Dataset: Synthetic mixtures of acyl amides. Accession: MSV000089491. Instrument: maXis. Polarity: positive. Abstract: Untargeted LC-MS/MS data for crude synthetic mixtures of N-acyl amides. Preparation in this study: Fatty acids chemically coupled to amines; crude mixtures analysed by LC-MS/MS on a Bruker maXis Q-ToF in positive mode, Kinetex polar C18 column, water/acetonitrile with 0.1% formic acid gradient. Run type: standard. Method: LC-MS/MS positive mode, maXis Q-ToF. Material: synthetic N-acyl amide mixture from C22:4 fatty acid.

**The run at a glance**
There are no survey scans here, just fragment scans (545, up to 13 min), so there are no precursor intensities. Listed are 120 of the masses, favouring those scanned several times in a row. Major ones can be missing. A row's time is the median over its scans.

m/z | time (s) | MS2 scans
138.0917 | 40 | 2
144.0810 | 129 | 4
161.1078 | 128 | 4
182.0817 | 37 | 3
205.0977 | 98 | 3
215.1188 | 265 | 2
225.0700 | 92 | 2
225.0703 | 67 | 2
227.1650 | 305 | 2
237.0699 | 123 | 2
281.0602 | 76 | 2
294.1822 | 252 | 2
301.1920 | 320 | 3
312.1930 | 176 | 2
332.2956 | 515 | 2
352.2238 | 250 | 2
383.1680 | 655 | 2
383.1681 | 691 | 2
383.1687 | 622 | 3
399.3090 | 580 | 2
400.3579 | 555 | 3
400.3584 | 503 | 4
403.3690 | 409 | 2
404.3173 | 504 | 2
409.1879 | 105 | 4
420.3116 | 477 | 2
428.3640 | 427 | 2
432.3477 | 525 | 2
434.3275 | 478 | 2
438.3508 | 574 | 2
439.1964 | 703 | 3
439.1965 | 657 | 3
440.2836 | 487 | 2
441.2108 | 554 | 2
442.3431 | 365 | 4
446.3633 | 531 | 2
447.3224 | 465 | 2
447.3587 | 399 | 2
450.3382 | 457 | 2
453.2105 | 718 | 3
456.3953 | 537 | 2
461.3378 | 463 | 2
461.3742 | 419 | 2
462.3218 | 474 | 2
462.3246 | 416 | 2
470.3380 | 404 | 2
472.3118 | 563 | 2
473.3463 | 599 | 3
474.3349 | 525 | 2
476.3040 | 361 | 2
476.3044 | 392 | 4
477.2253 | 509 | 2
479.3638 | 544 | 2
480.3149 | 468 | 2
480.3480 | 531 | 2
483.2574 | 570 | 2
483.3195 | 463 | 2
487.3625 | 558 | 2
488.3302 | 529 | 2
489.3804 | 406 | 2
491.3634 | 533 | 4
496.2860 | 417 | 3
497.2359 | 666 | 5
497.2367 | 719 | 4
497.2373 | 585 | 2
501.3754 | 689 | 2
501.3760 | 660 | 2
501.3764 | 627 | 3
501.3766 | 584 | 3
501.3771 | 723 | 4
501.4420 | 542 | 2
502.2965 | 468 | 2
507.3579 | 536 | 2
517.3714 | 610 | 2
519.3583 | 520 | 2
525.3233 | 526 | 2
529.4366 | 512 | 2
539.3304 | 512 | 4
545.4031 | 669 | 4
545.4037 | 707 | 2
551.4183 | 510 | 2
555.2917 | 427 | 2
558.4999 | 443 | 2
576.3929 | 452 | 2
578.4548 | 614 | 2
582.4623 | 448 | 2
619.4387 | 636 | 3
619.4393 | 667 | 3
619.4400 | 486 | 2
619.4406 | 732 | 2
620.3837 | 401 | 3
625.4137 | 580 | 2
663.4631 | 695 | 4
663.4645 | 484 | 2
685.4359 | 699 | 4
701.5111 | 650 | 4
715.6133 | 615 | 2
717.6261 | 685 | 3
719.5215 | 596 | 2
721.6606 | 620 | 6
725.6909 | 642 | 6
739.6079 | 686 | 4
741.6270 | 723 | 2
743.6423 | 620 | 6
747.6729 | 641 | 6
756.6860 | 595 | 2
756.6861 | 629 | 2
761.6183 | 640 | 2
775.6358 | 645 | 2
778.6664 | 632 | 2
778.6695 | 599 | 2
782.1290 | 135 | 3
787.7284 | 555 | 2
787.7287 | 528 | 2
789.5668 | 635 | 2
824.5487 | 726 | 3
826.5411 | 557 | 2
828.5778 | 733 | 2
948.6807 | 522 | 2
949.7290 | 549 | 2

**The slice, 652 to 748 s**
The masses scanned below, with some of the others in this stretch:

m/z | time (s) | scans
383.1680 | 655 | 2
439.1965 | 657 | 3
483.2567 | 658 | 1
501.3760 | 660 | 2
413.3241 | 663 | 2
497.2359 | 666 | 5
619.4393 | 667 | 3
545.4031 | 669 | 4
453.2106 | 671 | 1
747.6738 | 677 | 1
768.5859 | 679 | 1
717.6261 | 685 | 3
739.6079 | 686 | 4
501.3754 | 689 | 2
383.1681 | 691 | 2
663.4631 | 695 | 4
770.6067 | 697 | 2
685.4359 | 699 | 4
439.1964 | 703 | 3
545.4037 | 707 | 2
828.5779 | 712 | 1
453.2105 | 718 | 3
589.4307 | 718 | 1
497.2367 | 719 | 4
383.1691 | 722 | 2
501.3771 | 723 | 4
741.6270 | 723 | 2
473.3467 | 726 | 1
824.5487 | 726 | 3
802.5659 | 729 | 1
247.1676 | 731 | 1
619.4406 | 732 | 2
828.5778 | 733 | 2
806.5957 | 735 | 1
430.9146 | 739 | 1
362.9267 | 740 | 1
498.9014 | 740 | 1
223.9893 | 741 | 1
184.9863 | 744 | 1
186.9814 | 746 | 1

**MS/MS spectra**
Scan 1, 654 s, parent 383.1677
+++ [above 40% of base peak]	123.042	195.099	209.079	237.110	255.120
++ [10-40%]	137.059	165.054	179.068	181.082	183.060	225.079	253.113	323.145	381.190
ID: Ion C17H28NaO8+, likely [M+Na]+ of C17H28O8; structure open.

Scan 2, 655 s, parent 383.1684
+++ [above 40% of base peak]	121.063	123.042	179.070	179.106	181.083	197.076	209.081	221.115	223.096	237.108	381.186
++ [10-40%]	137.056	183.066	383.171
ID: Ion formula probably C17H28NaO8+.
Peaks: 383.171: C17H28NaO8+ precursor | 223.096: C12H15O4+ | 221.115: C11H18NaO3+ (loss of C6H10O5) | 209.081: C11H13O4+ | 183.066: C9H11O4+ | 181.083: C8H14NaO3+ | 179.070: C10H11O3+ | 123.042: C5H8NaO2+ | 121.063: C6H10NaO+

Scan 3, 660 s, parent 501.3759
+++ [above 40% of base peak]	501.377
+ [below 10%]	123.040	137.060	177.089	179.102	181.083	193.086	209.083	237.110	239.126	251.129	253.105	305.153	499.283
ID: No formula scored well. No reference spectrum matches.

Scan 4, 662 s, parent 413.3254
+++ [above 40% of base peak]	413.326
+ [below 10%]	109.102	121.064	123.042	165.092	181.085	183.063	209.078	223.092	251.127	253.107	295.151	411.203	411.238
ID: By mass alone: 165.092 C10H13O2+, 109.102 C8H13+. No formula scored well. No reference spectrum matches.

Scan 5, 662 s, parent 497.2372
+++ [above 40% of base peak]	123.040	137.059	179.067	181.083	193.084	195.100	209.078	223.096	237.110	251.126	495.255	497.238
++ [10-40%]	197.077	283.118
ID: Ion C23H38NaO10+, likely [M+Na]+ of C23H38O10; structure open. This scan alone may not settle the call.
Peaks: 497.238: C23H38NaO10+ precursor | 283.118: C14H19O6+ | 251.126: C12H20NaO4+ | 237.110: C11H18NaO4+ | 209.078: C9H14NaO4+ | 195.100: C9H16NaO3+ | 193.084: C9H14NaO3+ | 181.083: C8H14NaO3+ | 179.067: C8H12NaO3+ | 137.059: C8H9O2+

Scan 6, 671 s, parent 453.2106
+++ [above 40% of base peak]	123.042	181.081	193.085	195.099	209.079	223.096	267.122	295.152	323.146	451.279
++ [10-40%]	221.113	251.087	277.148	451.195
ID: Ion C21H34NaO9+, likely [M+Na]+ of C21H34O9; structure open.
Peaks: 323.146: C15H24NaO6+ (loss of C6H10O3) | 295.152: C14H24NaO5+ (loss of C7H10O4) | 267.122: C14H19O5+ (loss of C7H15NaO4) | 223.096: C12H15O4+ | 209.079: C9H14NaO4+ | 193.085: C9H14NaO3+ | 123.042: C5H8NaO2+

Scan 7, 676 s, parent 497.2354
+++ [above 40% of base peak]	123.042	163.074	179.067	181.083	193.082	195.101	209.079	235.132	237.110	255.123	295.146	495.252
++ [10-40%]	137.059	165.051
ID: Ion formula probably C23H38NaO10+. This scan alone may not settle the call.

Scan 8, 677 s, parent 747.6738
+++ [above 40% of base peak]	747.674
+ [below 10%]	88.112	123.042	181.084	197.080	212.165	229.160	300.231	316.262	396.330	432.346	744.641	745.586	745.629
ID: By mass alone: 88.112 C5H14N+. No formula scored well. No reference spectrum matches.

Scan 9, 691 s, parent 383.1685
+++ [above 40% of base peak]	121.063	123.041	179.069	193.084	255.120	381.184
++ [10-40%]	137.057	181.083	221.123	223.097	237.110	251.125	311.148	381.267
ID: Ion C17H28NaO8+, likely [M+Na]+ of C17H28O8; structure open. This scan alone may not settle the call.
Peaks: 255.120: C11H20NaO5+ (loss of C6H8O3) | 251.125: C12H20NaO4+ (loss of C5H8O4) | 237.110: C11H18NaO4+ (loss of C6H10O4) | 223.097: C12H15O4+ | 193.084: C9H14NaO3+ (loss of C8H14O5) | 181.083: C8H14NaO3+ | 179.069: C8H12NaO3+ | 123.041: C5H8NaO2+ | 121.063: C6H10NaO+

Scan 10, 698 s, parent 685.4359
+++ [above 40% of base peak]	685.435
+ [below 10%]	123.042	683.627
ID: Ion formula C42H63NaO4P+; adduct and structure open. Another ion of the same compound would help confirm this.

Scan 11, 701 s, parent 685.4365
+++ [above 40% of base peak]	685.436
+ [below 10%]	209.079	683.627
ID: Ion formula C42H63NaO4P+; adduct and structure open. Another ion of the same compound would help confirm this.

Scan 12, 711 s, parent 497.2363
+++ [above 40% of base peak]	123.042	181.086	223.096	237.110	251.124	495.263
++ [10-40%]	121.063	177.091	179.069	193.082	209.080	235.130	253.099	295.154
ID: Ion formula probably C23H38NaO10+.
Peaks: 295.154: C16H23O5+ | 237.110: C11H18NaO4+ | 235.130: C12H20NaO3+ | 209.080: C11H13O4+ | 181.086: C10H13O3+ | 179.069: C8H12NaO3+ | 177.091: C11H13O2+ | 123.042: C5H8NaO2+ | 121.063: C6H10NaO+

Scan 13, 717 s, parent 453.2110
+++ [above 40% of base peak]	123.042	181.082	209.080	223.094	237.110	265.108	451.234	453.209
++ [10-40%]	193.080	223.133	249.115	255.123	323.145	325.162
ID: Ion formula probably C21H34NaO9+. This scan alone may not settle the call.

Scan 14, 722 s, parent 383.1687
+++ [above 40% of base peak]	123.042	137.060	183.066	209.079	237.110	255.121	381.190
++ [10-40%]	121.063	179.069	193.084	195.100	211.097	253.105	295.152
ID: Ion C17H28NaO8+, likely [M+Na]+ of C17H28O8; structure open.
Peaks: 295.152: C14H24NaO5+ (loss of C3H4O3) | 255.121: C11H20NaO5+ (loss of C6H8O3) | 253.105: C11H18NaO5+ (loss of C6H10O3) | 237.110: C11H18NaO4+ (loss of C6H10O4) | 211.097: C11H15O4+ (loss of C6H13NaO4) | 209.079: C9H14NaO4+ (loss of C8H14O4) | 195.100: C9H16NaO3+ (loss of C8H12O5) | 193.084: C9H14NaO3+ (loss of C8H14O5) | 183.066: C9H11O4+ | 179.069: C8H12NaO3+ | 137.060: C8H9O2+ | 123.042: C5H8NaO2+ | 121.063: C6H10NaO+

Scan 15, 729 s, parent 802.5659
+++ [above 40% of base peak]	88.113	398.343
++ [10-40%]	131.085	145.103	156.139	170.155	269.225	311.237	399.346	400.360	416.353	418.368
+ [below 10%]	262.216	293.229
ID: By mass alone: 170.155 C10H20NO+, 156.139 C9H18NO+, 131.085 C10H11+, 88.113 C5H14N+. No formula scored well. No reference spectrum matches.

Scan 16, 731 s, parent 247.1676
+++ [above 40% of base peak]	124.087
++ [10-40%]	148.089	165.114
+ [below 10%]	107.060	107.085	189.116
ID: Ion formula probably C12H19N6+.
Peaks: 165.114: C8H13N4+ (loss of C4H6N2) | 124.087: C6H10N3+ (loss of C6H9N3) | 107.060: C6H7N2+ (loss of C6H12N4)

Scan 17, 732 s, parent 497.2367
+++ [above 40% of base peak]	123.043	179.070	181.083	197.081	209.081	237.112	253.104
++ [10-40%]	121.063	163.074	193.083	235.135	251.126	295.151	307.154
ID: Ion C23H38NaO10+, likely [M+Na]+ of C23H38O10; structure open. This scan alone may not settle the call.
Peaks: 307.154: C17H23O5+ | 295.151: C14H24NaO5+ | 251.126: C12H20NaO4+ | 237.112: C13H17O4+ | 209.081: C11H13O4+ | 197.081: C10H13O4+ | 193.083: C9H14NaO3+ | 181.083: C8H14NaO3+ | 163.074: C8H12NaO2+ | 121.063: C6H10NaO+

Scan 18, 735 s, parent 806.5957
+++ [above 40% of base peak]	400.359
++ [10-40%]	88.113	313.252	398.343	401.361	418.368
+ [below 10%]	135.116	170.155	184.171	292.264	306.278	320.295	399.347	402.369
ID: By mass alone: 170.155 C10H20NO+, 88.113 C5H14N+. No formula scored well. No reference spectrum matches.

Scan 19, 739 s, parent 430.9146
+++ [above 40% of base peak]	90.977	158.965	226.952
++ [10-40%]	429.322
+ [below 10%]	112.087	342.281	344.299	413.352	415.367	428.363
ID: Likely salt cluster ion.

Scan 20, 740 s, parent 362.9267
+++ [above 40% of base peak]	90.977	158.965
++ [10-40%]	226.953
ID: Likely salt cluster ion.

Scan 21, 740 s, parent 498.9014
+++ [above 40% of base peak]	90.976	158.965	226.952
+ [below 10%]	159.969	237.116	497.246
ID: Likely salt cluster ion.

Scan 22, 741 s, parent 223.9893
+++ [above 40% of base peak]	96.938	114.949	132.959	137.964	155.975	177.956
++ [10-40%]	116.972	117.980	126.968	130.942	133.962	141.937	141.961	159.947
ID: Likely inorganic or metal-containing ion.

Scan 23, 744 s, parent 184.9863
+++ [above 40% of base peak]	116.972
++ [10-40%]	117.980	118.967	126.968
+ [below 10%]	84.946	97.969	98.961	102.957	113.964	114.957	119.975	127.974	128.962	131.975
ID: Likely inorganic or metal-containing ion.

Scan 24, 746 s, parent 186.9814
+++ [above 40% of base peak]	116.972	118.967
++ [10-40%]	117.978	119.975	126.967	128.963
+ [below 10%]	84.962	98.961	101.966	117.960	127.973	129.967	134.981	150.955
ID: Likely inorganic or metal-containing ion.

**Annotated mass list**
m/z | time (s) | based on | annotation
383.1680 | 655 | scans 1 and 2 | probably C17H28O8 [M+Na]+
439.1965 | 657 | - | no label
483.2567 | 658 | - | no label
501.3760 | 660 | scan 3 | no label
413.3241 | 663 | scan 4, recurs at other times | no label (perhaps background, or a peak's tail)
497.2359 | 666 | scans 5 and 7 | probably C23H38O10 [M+Na]+
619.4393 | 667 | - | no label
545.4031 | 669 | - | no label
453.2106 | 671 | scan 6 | probably C21H34O9 [M+Na]+
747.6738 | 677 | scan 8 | no label
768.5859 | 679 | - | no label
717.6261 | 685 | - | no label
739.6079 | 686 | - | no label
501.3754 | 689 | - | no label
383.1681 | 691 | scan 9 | probably C17H28O8 [M+Na]+
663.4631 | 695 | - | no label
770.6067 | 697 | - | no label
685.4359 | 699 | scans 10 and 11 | probably C42H63NaO4P+
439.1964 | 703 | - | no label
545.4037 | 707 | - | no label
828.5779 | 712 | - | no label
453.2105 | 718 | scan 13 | tentatively C21H34NaO9+
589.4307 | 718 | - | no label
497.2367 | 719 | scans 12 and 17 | probably C23H38O10 [M+Na]+
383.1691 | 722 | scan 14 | probably C17H28O8 [M+Na]+
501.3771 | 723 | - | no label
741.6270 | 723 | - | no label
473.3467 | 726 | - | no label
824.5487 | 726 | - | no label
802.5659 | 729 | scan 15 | no label
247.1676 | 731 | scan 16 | tentatively C12H19N6+
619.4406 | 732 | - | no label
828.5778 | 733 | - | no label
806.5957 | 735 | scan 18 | no label
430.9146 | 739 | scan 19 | probably a salt cluster ion
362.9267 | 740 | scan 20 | probably a salt cluster ion
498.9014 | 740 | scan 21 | probably a salt cluster ion
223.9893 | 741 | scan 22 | probably an inorganic or metal-containing ion
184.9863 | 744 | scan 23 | probably an inorganic or metal-containing ion
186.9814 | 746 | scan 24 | probably an inorganic or metal-containing ion